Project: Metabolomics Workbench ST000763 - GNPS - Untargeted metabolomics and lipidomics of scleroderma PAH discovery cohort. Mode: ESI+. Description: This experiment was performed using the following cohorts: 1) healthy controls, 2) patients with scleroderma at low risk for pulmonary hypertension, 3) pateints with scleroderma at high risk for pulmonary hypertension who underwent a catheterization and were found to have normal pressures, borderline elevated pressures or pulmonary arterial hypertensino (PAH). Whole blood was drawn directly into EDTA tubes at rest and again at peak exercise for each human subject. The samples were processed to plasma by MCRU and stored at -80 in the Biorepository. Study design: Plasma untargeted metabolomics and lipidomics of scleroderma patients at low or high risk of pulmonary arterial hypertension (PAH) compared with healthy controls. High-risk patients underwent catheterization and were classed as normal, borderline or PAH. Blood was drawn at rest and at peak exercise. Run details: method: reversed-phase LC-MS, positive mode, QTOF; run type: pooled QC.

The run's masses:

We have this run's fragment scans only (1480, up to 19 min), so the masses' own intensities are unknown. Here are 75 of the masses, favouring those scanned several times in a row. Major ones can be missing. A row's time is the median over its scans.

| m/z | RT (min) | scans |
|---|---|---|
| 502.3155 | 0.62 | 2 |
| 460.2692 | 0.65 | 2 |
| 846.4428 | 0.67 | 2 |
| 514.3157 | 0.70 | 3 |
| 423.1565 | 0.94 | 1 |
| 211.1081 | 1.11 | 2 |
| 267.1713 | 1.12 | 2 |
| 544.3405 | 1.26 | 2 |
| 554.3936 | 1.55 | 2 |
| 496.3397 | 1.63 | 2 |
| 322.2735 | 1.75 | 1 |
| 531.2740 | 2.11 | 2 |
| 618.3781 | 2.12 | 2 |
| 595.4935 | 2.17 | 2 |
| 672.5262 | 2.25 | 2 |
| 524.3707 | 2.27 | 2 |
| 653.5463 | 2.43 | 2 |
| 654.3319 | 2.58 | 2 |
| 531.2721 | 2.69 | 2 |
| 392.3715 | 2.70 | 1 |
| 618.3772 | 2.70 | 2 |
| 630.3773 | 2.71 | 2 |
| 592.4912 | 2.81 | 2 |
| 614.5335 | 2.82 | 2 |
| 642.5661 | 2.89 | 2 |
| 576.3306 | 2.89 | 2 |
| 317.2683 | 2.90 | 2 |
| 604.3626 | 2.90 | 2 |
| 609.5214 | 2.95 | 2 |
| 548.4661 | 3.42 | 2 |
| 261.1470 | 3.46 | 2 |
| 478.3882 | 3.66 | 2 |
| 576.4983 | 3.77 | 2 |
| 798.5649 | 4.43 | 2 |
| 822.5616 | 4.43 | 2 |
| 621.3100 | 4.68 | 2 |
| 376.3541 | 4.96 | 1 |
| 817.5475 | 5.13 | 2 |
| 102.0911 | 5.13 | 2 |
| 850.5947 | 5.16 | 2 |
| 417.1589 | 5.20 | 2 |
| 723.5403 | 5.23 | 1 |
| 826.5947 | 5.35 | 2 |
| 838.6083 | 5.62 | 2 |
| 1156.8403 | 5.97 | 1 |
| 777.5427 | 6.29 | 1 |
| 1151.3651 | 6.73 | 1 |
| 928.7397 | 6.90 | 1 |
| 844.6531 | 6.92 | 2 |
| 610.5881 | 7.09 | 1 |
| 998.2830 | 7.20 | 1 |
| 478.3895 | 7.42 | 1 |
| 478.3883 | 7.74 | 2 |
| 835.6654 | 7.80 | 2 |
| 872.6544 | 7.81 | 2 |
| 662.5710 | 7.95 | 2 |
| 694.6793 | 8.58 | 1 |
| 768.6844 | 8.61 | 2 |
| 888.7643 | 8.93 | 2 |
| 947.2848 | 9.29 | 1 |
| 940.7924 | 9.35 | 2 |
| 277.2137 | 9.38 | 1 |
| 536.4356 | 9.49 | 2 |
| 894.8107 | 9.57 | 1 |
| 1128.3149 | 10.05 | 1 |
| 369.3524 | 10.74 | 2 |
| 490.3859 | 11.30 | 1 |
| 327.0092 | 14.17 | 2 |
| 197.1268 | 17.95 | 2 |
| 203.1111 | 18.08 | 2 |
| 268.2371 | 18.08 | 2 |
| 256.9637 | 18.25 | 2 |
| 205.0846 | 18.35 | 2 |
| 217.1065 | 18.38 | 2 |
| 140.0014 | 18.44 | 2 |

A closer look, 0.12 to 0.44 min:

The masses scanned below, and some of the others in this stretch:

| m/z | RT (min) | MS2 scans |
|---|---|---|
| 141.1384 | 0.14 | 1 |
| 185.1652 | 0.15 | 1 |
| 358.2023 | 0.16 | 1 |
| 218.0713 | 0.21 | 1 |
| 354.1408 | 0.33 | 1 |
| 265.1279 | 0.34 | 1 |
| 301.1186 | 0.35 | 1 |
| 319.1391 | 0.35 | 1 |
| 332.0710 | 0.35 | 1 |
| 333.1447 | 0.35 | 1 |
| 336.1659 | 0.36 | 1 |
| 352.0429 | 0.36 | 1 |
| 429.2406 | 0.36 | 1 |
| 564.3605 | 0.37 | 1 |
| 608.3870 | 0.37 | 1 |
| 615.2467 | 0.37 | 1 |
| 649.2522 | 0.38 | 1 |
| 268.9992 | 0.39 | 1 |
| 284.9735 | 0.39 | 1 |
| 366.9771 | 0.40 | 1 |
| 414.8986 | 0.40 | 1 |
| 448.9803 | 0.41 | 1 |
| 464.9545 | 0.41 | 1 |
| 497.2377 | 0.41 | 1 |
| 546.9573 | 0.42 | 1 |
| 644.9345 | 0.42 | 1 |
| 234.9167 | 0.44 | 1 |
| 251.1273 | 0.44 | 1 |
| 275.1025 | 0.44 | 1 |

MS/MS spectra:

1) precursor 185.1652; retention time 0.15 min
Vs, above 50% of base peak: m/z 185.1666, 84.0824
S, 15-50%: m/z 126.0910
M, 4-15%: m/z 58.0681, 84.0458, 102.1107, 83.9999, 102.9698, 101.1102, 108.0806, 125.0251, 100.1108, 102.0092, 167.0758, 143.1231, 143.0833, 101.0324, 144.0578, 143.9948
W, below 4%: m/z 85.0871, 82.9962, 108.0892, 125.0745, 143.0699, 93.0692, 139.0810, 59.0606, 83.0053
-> Ion formula probably C10H21N2O+. A better scan would help confirm this.

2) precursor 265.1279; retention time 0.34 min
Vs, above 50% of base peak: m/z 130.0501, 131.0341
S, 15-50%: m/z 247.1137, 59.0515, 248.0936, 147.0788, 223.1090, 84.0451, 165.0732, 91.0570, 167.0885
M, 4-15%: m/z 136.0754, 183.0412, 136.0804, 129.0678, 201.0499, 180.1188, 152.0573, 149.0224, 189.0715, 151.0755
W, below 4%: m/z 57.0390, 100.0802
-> Ion formula probably C11H21O7+. This ion alone may not settle the call.

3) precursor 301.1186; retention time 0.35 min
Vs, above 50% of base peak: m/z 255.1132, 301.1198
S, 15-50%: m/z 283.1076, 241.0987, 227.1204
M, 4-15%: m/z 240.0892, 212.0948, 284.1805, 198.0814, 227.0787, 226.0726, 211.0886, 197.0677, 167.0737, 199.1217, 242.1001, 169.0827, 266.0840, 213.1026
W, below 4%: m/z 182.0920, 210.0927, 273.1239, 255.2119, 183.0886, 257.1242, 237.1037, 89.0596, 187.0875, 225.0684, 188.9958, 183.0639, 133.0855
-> Ion C16H17N2O4+, likely [M+H]+ of C16H16N2O4; structure open. Confidence 0.89.
Peak assignments: 212.0948: C13H12N2O+•; 213.1026: C13H13N2O+ loss of C3H4O3; 240.0892: C14H12N2O2+•; 241.0987: C14H13N2O2+ loss of C2H4O2; 255.1132: C15H15N2O2+ loss of CH2O2; 283.1076: C16H15N2O3+ loss of H2O; 301.1198: C16H17N2O4+ precursor

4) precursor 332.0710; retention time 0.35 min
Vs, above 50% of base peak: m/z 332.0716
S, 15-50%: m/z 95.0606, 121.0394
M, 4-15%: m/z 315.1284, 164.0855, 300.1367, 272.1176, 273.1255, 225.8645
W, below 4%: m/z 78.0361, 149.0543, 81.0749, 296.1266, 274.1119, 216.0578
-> Likely Piroxicam, CN1C(C(=O)Nc2ccccn2)=C(O)c2ccccc2S1(=O)=O (C15H13N3O4S, [M+H]+).

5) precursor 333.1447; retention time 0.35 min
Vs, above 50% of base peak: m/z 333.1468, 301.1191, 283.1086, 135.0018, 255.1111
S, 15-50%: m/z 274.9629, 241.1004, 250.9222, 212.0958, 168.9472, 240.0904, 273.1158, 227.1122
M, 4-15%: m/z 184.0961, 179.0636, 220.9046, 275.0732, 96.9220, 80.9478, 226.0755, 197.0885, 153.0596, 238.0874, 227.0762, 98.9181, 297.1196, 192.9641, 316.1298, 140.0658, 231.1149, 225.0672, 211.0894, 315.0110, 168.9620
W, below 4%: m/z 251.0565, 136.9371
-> Ion formula probably C17H21N2O5+. Confidence 0.56.
Peak assignments: 212.0958: C13H12N2O+•; 238.0874: C15H12NO2+; 240.0904: C14H12N2O2+•; 255.1111: C12H17NO5+•; 283.1086: C16H15N2O3+; 301.1191: C16H17N2O4+ loss of CH4O; 333.1468: C17H21N2O5+ precursor

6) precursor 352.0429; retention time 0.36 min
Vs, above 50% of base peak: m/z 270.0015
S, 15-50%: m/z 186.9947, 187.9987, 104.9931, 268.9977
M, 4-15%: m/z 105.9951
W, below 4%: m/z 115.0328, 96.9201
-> Likely Meloxicam, Cc1cnc(NC(=O)C2=C(O)c3ccccc3S(=O)(=O)N2C)s1 (C14H13N3O4S2, [M+H]+). Confidence 0.86. Class: Benzothiazines.
Candidates for C14H13N3O4S2 [M+H]+, with the chance of each: 86% Meloxicam, Cc1cnc(NC(=O)C2=C(O)c3ccccc3S(=O)(=O)N2C)s1; 14% other
Peak assignments: 186.9947: C6H5NO4S+•; 270.0015: C9H8N3O3S2+ loss of C5H6O

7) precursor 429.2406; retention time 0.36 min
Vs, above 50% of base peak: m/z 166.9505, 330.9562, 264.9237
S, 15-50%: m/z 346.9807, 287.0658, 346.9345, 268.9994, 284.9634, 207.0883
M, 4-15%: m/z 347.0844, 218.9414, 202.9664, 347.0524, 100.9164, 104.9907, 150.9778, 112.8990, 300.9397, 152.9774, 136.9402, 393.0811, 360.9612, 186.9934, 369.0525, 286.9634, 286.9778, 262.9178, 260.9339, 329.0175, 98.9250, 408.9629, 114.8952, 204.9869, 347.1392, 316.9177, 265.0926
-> Ion formula probably C25H29N6O+. A better scan would help confirm this.

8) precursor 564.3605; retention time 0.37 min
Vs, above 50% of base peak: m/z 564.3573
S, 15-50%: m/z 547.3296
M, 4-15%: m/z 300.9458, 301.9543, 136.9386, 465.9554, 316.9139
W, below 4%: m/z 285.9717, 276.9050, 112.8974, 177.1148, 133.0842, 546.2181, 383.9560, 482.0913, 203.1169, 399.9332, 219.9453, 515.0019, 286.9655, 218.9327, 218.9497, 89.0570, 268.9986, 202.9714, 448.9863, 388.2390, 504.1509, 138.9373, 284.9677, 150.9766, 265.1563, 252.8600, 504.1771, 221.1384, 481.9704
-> Ion formula probably C24H54NO13+. A better scan would help confirm this.

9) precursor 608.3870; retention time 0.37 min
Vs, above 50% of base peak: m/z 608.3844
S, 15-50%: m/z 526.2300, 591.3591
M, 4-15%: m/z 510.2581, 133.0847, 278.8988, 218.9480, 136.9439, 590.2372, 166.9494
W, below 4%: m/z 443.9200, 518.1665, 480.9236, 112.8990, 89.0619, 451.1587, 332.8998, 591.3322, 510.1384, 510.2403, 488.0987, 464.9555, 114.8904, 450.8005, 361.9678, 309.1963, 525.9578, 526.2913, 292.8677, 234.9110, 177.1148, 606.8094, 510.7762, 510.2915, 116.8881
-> Ion formula probably C26H58NO14+. A better scan would help confirm this.

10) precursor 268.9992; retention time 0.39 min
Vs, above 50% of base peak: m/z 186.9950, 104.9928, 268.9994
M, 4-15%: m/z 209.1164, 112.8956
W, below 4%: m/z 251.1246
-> Probably not a sample metabolite as such: salt cluster ion, C6H9O6Na4+. Confidence 0.97.

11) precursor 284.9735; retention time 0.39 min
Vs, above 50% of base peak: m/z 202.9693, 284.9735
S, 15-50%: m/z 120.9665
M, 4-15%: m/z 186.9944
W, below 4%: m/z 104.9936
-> Likely inorganic or metal-containing ion. Confidence 0.80.

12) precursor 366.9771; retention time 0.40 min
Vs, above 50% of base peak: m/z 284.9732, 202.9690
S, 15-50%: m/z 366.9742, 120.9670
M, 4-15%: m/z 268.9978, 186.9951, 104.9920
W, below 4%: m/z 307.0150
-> Likely inorganic or metal-containing ion. Confidence 0.80.

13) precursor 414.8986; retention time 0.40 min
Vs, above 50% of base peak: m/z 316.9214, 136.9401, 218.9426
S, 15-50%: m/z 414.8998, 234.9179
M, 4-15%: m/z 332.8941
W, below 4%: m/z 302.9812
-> Likely inorganic or metal-containing ion. Confidence 0.80.

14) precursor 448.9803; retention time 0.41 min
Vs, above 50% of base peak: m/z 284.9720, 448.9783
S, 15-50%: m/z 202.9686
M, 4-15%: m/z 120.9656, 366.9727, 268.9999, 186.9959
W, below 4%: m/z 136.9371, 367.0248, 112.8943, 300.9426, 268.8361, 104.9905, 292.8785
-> Likely inorganic or metal-containing ion. Confidence 0.80.

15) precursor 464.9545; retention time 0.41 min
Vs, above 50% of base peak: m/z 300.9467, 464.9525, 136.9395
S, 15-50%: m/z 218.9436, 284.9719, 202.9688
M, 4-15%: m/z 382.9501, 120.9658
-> Likely inorganic or metal-containing ion. Confidence 0.80.

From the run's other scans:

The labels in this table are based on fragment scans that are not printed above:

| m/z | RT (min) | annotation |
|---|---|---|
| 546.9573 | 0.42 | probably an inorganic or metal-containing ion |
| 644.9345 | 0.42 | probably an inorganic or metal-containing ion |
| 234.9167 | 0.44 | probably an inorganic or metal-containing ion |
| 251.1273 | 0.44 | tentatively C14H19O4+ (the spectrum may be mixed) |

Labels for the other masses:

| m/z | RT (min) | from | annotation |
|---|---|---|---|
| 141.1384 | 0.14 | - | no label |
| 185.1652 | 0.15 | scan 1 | tentatively C10H21N2O+ |
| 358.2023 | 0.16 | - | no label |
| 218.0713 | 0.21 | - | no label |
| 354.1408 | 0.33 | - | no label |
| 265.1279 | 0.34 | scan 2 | tentatively C11H21O7+ |
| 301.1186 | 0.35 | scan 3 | probably C16H16N2O4 [M+H]+ |
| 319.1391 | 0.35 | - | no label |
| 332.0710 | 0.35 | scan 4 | likely Piroxicam, C15H13N3O4S [M+H]+ |
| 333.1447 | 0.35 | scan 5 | tentatively C17H21N2O5+ |
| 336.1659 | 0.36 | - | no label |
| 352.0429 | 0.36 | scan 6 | likely Meloxicam, C14H13N3O4S2 [M+H]+ |
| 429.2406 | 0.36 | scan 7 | tentatively C25H29N6O+ |
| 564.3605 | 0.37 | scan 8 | tentatively C24H54NO13+ |
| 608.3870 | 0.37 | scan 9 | tentatively C26H58NO14+ |
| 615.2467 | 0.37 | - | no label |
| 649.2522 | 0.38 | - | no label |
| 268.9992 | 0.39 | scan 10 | probably a salt cluster ion |
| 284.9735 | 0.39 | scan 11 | probably an inorganic or metal-containing ion |
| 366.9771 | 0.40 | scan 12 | probably an inorganic or metal-containing ion |
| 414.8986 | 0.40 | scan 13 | probably an inorganic or metal-containing ion |
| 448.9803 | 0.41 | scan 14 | probably an inorganic or metal-containing ion |
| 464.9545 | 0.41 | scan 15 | probably an inorganic or metal-containing ion |
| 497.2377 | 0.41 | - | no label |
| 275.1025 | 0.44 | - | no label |